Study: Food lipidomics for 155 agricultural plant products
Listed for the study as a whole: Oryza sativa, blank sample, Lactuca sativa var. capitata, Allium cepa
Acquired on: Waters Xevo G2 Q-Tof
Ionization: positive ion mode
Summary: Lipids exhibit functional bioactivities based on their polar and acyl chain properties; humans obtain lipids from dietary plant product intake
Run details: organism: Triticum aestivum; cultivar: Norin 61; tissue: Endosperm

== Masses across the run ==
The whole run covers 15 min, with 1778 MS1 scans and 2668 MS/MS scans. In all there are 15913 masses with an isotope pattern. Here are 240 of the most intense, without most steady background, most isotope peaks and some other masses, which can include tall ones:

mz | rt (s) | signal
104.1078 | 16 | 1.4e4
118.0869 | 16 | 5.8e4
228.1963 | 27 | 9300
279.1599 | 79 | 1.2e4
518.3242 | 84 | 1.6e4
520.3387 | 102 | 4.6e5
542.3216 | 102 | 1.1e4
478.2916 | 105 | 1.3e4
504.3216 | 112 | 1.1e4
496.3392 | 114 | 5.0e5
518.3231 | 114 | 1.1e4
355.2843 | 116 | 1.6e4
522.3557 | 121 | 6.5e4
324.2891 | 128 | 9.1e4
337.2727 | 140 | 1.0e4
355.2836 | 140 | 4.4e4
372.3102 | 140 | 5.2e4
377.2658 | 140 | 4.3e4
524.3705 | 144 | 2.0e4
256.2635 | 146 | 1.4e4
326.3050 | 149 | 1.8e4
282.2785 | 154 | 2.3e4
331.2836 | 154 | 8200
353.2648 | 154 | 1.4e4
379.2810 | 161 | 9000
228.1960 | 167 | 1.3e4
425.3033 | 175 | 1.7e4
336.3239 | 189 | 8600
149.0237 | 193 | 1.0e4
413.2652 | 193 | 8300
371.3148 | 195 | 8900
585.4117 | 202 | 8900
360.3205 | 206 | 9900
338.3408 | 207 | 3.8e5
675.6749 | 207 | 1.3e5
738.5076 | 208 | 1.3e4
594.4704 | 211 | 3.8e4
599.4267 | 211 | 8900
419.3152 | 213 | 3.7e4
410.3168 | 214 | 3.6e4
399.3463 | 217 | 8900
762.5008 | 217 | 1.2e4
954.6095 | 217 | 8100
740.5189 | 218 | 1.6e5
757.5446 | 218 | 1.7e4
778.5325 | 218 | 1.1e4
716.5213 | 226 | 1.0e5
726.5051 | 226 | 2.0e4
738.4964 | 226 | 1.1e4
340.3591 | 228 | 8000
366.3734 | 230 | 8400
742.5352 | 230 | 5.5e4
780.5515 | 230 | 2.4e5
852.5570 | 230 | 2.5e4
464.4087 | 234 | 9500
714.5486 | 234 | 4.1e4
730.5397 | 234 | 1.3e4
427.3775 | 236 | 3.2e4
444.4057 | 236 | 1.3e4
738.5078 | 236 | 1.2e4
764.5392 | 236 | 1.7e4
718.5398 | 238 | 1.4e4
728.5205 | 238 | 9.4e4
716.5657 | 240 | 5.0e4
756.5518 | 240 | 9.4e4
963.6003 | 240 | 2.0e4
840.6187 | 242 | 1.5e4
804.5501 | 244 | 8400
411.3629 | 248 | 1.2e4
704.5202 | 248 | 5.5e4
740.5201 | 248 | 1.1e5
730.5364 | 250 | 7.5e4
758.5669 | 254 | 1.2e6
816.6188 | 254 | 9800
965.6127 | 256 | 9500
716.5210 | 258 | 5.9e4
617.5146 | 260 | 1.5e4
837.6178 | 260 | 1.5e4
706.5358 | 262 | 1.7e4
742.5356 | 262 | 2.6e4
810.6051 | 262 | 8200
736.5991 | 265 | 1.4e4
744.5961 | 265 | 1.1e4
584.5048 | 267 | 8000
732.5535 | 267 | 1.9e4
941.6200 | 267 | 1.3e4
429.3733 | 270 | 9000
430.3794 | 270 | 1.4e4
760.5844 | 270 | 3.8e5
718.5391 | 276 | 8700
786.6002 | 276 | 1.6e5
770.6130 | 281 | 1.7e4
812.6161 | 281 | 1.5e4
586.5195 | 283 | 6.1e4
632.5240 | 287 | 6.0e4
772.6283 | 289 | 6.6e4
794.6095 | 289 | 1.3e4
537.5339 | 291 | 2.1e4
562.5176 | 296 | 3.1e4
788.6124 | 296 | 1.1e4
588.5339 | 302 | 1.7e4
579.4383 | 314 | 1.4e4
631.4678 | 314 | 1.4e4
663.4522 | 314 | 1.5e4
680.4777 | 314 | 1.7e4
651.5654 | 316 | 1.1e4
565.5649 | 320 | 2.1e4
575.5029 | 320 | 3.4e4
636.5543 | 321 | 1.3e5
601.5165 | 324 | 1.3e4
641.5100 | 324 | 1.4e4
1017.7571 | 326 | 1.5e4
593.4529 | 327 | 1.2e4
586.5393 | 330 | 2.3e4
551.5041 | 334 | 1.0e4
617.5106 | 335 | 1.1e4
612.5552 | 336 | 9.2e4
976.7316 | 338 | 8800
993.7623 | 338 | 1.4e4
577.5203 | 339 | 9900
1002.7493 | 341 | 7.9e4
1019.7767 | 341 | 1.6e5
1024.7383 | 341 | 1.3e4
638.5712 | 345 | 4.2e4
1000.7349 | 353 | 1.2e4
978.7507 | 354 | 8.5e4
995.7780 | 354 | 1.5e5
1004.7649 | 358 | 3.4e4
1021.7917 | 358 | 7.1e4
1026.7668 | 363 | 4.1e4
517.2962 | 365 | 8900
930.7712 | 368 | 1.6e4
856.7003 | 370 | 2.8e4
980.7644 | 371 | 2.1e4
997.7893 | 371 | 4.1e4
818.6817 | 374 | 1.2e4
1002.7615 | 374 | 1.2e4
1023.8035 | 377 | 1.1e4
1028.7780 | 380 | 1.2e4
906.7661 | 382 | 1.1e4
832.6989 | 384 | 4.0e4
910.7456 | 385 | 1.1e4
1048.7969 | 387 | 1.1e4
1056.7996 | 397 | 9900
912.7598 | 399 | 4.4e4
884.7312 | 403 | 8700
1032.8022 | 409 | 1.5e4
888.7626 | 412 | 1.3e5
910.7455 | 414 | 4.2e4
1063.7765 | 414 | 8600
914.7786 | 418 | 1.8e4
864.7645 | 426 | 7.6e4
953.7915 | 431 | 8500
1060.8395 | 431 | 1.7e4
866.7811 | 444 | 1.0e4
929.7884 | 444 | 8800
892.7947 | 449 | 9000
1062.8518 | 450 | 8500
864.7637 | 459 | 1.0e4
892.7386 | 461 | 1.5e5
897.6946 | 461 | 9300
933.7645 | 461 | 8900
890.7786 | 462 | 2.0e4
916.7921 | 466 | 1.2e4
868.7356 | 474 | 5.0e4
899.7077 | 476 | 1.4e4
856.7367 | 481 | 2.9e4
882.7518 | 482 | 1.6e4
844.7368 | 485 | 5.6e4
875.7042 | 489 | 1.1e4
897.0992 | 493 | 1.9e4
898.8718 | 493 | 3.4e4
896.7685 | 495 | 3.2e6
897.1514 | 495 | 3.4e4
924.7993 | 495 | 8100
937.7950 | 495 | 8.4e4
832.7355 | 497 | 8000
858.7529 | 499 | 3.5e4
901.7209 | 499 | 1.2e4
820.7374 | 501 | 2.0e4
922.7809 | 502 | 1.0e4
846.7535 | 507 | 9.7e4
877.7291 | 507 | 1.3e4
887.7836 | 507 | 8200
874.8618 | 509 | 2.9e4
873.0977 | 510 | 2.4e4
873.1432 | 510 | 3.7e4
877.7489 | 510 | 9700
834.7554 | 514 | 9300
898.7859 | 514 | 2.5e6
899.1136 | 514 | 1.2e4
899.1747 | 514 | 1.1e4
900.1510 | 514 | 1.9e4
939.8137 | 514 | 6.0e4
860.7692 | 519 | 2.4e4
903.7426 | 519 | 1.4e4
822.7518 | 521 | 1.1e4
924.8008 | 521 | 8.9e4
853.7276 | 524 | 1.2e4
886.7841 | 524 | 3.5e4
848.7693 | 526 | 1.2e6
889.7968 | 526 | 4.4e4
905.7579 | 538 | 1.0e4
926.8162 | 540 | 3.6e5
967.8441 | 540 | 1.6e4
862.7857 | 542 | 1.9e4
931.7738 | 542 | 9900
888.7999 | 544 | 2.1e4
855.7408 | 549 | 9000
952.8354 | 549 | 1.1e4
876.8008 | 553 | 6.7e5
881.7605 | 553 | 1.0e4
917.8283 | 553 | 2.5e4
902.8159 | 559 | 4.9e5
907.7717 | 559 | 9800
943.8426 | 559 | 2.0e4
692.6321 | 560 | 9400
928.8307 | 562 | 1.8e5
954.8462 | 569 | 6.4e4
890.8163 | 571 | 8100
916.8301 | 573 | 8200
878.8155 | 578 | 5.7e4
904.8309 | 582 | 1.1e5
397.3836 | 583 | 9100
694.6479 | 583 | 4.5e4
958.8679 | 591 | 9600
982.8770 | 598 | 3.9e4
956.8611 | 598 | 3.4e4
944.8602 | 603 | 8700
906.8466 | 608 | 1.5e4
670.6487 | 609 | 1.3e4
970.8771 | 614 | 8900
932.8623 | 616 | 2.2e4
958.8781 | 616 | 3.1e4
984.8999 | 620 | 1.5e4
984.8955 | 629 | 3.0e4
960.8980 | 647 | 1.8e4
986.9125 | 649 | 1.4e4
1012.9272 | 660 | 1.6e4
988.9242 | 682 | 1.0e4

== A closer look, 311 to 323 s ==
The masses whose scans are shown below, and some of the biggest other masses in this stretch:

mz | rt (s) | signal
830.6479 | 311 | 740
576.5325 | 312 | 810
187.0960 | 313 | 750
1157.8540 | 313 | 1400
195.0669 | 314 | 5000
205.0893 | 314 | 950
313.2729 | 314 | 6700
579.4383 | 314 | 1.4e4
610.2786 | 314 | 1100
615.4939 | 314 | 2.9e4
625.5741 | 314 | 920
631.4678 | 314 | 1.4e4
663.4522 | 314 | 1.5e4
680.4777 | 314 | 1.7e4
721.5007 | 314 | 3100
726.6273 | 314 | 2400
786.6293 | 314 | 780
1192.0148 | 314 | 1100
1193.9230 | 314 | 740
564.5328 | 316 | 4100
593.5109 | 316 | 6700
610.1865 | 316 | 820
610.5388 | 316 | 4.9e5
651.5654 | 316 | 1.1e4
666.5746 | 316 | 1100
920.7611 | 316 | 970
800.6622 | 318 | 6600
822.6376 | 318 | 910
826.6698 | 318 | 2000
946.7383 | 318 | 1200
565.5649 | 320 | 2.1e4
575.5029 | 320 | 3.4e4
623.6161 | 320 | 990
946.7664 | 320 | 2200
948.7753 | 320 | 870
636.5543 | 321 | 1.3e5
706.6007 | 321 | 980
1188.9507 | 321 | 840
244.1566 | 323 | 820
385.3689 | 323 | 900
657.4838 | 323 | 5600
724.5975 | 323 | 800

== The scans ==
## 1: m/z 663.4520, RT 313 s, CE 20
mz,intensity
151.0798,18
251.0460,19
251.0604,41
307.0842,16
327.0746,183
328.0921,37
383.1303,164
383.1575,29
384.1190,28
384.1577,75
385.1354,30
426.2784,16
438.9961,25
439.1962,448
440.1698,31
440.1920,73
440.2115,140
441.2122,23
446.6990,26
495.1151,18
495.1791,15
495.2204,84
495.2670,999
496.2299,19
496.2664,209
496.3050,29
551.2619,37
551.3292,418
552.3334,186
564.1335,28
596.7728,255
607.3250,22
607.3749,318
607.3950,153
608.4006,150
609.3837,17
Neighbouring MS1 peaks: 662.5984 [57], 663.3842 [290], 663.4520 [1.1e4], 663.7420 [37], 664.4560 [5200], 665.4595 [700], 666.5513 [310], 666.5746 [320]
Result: Likely Tris(2,4-di-tert-butylphenyl)phosphate, CC(C)(C)c1ccc(OP(=O)(Oc2ccc(C(C)(C)C)cc2C(C)(C)C)Oc2ccc(C(C)(C)C)cc2C(C)(C)C)c(C(C)(C)C)c1 (C42H63O4P, [M+H]+).
Candidates for C42H63O4P [M+H]+, with the chance of each: Tris(2,4-di-tert-butylphenyl)phosphate, CC(C)(C)c1ccc(OP(=O)(Oc2ccc(C(C)(C)C)cc2C(C)(C)C)Oc2ccc(C(C)(C)C)cc2C(C)(C)C)c(C(C)(C)C)c1: 0.79; none of these: 0.21
Fragment ions: 440.2115 C26H33O4P+•; 495.2670 C30H40O4P+; 551.3292 C34H48O4P+; 607.3950 C38H56O4P+ (C4H8 lost); 608.4006 C38H57O4P+•

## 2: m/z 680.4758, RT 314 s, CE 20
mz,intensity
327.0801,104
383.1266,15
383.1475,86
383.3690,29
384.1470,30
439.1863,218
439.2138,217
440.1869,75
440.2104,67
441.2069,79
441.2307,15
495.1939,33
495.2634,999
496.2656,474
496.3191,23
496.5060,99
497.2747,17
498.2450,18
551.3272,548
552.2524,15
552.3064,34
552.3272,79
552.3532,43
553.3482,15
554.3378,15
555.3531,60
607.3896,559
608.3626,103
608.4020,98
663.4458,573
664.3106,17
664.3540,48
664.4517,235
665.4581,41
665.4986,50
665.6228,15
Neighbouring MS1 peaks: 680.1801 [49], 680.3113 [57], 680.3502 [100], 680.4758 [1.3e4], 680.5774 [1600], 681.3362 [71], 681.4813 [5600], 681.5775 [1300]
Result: Elutes with scan 1, and together they fit one molecule, C42H63O4P, as [M+H]+ there and [M+NH4]+ here. So this ion is probably C42H67NO4P+.
Fragment ions: 495.2634 C30H40O4P+; 551.3272 C34H48O4P+; 552.3272 C33H47NO4P+; 607.3896 C38H56O4P+ (C4H11N lost)

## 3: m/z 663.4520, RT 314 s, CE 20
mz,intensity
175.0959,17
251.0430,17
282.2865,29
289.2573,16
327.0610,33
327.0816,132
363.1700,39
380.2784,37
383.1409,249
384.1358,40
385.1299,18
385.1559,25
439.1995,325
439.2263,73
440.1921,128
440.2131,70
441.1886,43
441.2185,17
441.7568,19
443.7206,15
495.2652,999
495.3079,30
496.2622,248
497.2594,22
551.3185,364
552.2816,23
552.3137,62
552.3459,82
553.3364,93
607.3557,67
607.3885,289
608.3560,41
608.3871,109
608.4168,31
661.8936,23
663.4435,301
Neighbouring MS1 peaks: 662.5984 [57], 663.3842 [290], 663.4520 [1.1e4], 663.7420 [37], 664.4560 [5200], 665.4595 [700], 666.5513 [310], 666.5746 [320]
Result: Likely Tris(2,4-di-tert-butylphenyl)phosphate, CC(C)(C)c1ccc(OP(=O)(Oc2ccc(C(C)(C)C)cc2C(C)(C)C)Oc2ccc(C(C)(C)C)cc2C(C)(C)C)c(C(C)(C)C)c1 (C42H63O4P, [M+H]+).
Candidates for C42H63O4P [M+H]+, with the chance of each: Tris(2,4-di-tert-butylphenyl)phosphate, CC(C)(C)c1ccc(OP(=O)(Oc2ccc(C(C)(C)C)cc2C(C)(C)C)Oc2ccc(C(C)(C)C)cc2C(C)(C)C)c(C(C)(C)C)c1: 0.81; none of these: 0.19
Fragment ions: 383.1409 C22H24O4P+; 495.2652 C30H40O4P+; 607.3885 C38H56O4P+ (C4H8 lost)

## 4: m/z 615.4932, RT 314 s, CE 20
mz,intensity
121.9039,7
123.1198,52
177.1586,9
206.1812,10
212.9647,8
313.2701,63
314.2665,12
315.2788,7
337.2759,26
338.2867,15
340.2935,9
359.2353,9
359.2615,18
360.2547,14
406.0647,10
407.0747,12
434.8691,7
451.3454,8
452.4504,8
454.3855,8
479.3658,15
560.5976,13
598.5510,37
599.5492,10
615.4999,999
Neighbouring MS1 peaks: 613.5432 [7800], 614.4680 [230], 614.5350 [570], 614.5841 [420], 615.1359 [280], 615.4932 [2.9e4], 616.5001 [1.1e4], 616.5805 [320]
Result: The ion is C37H68NaO5+. This ion alone may not settle the call.

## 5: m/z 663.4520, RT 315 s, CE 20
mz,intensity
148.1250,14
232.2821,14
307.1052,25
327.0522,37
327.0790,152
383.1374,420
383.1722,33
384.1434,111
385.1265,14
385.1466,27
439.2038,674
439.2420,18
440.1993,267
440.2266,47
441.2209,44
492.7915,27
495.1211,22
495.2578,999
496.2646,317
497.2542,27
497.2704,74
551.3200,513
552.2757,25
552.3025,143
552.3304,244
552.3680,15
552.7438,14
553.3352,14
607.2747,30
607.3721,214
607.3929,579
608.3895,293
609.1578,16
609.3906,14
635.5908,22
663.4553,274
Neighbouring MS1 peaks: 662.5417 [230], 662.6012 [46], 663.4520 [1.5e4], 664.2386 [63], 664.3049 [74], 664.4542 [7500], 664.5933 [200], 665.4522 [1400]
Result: Ion formula probably C42H64O4P+. This ion alone may not settle the call. Much of the strong signal is not assigned to this ion.

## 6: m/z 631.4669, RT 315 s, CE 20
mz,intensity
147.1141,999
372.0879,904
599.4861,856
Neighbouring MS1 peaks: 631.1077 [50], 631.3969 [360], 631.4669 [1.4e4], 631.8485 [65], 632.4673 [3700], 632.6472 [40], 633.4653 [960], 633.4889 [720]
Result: Comes out with scan 4, and the two masses fit one molecule, C37H68O5, as [M+Na]+ there and [M+K]+ here. That would make the ion C37H68KO5+.

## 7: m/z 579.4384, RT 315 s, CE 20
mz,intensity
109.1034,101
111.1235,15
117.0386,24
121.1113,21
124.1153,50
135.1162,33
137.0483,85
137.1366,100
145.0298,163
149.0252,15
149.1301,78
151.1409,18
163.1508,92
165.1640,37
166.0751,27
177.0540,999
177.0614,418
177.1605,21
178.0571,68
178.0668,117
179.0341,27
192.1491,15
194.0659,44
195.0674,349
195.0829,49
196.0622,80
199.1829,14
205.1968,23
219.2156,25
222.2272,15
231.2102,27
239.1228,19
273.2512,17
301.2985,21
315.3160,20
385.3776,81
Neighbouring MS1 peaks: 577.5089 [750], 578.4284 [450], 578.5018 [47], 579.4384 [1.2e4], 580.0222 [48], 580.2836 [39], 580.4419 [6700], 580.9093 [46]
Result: Ion formula probably C38H59O4+. A better scan would help confirm this.

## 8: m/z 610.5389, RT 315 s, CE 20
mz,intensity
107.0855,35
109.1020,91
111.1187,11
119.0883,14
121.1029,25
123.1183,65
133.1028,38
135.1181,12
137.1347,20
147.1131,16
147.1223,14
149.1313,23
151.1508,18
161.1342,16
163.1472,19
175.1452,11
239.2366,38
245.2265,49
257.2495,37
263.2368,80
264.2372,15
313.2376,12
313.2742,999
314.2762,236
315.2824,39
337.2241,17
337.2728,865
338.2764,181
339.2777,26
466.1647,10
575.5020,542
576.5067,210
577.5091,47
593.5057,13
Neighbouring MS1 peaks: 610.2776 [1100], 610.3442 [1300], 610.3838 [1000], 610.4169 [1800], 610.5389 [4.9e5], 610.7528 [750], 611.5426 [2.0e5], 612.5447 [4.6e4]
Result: Elutes with scan 4, and the two masses fit one molecule, C37H68O5, as [M+Na]+ there and [M+NH4]+ here. [M+NH4]+ of DG 16:0_18:2, C37H68O5 (rule-based lipid annotation).
Fragment ions: 109.1020 C8H13+; 245.2265 C18H29+; 263.2368 C18H31O+; 313.2742 C19H37O3+; 337.2728 C21H37O3+; 575.5020 C37H67O4+ (H2O + NH3 lost)

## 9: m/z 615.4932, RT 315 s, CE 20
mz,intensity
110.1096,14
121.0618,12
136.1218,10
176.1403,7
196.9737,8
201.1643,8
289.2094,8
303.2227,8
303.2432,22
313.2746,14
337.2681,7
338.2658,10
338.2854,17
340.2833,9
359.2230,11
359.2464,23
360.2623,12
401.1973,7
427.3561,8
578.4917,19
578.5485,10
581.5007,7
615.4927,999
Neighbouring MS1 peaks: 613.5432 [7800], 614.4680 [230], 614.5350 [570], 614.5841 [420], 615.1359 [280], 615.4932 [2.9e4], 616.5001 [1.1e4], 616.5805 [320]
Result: Appears at about the same time as scan 8, and the two masses fit one molecule, C37H68O5, as [M+NH4]+ there and [M+Na]+ here. The ion is then C37H68NaO5+.

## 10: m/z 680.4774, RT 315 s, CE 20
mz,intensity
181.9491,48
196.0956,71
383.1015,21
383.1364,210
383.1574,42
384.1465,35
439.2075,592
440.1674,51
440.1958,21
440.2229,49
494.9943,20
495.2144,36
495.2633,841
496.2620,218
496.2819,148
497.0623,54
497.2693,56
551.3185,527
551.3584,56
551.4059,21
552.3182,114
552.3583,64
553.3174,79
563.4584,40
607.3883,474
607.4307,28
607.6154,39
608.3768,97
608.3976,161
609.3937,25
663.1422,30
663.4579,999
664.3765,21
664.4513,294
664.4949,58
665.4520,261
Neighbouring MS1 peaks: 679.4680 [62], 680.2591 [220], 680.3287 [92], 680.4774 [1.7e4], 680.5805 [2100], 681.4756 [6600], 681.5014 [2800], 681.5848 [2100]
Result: Elutes with scan 1, and the two masses fit one molecule, C42H63O4P, as [M+H]+ there and [M+NH4]+ here. So this ion is probably C42H67NO4P+.
Fragment ions: 495.2633 C30H40O4P+; 496.2620 C29H39NO4P+; 552.3583 C34H51NO3P+; 607.3883 C38H56O4P+ (C4H11N lost); 608.3976 C38H57O4P+•; 663.4579 C42H64O4P+ (NH3 lost); 664.4513 C41H63NO4P+ (CH4 lost)

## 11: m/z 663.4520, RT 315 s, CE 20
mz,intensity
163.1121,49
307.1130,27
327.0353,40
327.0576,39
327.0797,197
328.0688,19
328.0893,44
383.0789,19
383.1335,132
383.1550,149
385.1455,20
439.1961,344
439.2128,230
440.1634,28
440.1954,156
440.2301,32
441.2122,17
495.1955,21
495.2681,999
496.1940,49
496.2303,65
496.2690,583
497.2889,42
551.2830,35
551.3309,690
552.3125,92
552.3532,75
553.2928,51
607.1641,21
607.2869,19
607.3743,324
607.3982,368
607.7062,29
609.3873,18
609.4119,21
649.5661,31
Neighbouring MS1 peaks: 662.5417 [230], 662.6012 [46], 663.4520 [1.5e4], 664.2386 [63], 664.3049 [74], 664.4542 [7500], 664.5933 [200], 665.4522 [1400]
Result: Likely Tris(2,4-di-tert-butylphenyl)phosphate, CC(C)(C)c1ccc(OP(=O)(Oc2ccc(C(C)(C)C)cc2C(C)(C)C)Oc2ccc(C(C)(C)C)cc2C(C)(C)C)c(C(C)(C)C)c1 (C42H63O4P, [M+H]+).

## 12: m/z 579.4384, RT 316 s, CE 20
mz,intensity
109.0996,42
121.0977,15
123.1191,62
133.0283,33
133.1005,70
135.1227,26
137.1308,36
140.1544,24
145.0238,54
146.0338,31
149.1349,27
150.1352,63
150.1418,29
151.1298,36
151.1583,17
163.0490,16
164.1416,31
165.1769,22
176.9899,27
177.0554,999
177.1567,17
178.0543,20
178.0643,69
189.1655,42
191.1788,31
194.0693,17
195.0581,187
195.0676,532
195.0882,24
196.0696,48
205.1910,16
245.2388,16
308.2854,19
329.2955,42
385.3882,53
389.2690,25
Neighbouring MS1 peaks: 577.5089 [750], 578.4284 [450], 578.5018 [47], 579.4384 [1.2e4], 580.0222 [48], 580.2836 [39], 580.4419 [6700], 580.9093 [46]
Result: Ion formula probably C38H59O4+. Likely class: Steroids and steroid derivatives.
Fragment ions: 133.1005 C10H13+; 177.0554 C10H9O3+

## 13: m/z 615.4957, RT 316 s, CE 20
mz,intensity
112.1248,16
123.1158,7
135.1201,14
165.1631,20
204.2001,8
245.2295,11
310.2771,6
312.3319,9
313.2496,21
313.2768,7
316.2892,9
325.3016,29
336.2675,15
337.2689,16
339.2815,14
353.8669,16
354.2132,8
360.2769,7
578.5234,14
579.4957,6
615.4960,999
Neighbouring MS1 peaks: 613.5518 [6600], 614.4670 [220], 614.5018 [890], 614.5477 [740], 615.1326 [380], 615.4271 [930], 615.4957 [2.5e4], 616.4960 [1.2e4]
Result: Appears at about the same time as scan 8, and together they fit one molecule, C37H68O5, as [M+NH4]+ there and [M+Na]+ here. The ion is then C37H68NaO5+.

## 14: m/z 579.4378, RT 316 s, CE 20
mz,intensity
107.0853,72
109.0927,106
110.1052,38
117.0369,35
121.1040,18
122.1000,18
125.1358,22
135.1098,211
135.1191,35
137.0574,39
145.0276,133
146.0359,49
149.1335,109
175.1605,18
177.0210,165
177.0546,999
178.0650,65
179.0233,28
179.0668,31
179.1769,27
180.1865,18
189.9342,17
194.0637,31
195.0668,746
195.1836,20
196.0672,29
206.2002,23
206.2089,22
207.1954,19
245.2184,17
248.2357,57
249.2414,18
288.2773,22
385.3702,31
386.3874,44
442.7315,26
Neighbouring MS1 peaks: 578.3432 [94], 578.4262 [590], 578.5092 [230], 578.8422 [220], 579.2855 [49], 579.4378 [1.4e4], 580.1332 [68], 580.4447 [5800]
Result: Ion formula probably C38H59O4+.
Fragment ions: 107.0853 C8H11+; 145.0276 C9H5O2+; 149.1335 C11H17+; 177.0546 C10H9O3+

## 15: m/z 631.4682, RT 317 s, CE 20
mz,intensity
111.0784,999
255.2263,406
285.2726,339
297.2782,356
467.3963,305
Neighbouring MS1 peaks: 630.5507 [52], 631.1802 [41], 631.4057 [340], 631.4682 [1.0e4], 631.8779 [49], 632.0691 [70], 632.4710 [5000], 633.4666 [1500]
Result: Elutes with scan 8, and together they fit one molecule, C37H68O5, as [M+NH4]+ there and [M+K]+ here. So this ion is probably C37H68KO5+.

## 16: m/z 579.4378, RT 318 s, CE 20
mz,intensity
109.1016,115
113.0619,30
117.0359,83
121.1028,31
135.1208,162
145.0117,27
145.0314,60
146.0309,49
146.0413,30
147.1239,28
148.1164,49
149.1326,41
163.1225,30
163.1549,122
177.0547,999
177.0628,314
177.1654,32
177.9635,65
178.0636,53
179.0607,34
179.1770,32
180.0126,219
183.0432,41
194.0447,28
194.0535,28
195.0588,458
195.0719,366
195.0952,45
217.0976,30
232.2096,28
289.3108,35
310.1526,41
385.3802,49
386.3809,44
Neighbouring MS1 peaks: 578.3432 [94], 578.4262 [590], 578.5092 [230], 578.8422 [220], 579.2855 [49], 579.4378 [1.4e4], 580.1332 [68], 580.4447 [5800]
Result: Ion formula probably C38H59O4+. A better scan would help confirm this. Much of the strong signal is not assigned to this ion.

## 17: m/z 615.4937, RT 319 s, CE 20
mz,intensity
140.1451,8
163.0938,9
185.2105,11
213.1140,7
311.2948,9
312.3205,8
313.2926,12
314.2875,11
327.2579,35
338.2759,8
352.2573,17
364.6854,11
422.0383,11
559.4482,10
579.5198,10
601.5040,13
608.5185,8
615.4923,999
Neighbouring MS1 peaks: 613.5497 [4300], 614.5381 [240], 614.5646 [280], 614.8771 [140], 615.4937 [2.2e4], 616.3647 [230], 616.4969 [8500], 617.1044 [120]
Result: Elutes with scan 8, and together they fit one molecule, C37H68O5, as [M+NH4]+ there and [M+Na]+ here. That would make the ion C37H68NaO5+.

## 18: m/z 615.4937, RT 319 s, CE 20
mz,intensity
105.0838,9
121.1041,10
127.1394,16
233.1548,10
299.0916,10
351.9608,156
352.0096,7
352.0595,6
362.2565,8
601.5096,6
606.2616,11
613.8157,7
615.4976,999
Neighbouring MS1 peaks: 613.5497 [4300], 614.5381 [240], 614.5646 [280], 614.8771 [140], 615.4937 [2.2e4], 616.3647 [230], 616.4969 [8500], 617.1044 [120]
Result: Appears at about the same time as scan 8, and together they fit one molecule, C37H68O5, as [M+NH4]+ there and [M+Na]+ here. The ion is then C37H68NaO5+.

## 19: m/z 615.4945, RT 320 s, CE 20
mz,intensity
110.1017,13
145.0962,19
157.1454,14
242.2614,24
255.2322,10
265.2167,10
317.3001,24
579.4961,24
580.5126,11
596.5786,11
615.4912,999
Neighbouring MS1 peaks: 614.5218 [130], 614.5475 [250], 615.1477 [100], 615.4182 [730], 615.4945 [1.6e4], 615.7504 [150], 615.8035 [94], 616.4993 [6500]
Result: Elutes with scan 8, and together they fit one molecule, C37H68O5, as [M+NH4]+ there and [M+Na]+ here. So this ion is probably C37H68NaO5+.

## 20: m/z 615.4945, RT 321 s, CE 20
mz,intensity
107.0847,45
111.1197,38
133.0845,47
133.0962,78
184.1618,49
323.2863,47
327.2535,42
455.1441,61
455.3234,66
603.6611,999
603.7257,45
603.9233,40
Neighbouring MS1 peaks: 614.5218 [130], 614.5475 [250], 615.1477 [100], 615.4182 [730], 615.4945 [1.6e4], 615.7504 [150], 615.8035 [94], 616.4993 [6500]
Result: Comes out with scan 8, and the two masses fit one molecule, C37H68O5, as [M+NH4]+ there and [M+Na]+ here. The ion is then C37H68NaO5+.

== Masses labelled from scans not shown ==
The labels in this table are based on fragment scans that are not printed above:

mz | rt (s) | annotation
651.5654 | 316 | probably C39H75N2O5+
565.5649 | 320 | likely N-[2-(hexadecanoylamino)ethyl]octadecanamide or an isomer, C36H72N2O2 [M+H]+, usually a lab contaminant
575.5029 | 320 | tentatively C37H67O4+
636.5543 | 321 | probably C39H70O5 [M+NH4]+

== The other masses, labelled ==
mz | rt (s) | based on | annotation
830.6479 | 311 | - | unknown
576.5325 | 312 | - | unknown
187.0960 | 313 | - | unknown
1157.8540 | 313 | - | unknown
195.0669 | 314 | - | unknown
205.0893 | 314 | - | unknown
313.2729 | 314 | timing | probably an in-source fragment of the molecule that gives 610.5388 (DG 16:0_18:2)
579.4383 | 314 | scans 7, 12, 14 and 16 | tentatively C38H59O4+
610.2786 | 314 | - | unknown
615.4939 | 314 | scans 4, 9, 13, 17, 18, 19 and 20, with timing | probably [M+Na]+ of the molecule that gives 610.5388 (DG 16:0_18:2)
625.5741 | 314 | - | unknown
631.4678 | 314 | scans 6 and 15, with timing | probably [M+K]+ of the molecule that gives 610.5388 (DG 16:0_18:2)
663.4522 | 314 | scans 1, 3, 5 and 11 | likely Tris(2,4-di-tert-butylphenyl)phosphate, C42H63O4P [M+H]+, usually a lab contaminant
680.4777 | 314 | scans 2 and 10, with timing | probably [M+NH4]+ of the molecule that gives 663.4522 (likely Tris(2,4-di-tert-butylphenyl)phosphate), usually a lab contaminant
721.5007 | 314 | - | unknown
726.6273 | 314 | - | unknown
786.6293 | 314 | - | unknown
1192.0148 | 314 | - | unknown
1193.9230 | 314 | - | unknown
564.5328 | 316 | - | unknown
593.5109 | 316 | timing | probably [M+H]+ of the molecule that gives 610.5388 (DG 16:0_18:2)
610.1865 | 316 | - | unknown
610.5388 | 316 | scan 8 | DG 16:0_18:2, C37H68O5 [M+NH4]+
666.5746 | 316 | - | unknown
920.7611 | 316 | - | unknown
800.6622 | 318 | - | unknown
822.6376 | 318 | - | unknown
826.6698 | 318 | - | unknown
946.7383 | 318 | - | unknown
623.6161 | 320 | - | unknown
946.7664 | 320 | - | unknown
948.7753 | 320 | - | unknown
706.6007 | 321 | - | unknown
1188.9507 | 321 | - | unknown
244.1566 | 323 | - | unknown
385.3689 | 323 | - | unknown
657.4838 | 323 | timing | probably [M+K]+ of the molecule that gives 636.5543 (C39H70O5)
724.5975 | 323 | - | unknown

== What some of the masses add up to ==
- At 314 s, 2 masses probably come from one molecule, likely Tris(2,4-di-tert-butylphenyl)phosphate (C42H63O4P), usually a lab contaminant: 663.4522 [M+H]+ and 680.4777 [M+NH4]+.
- At 316 s, 5 masses probably come from one molecule, DG 16:0_18:2 (C37H68O5): 610.5388 [M+NH4]+, 593.5109 [M+H]+, 615.4939 [M+Na]+, 631.4678 [M+K]+ and 313.2729 fragment.
- At 321 s, 2 masses probably come from one molecule, C39H70O5: 636.5543 [M+NH4]+ and 657.4838 [M+K]+.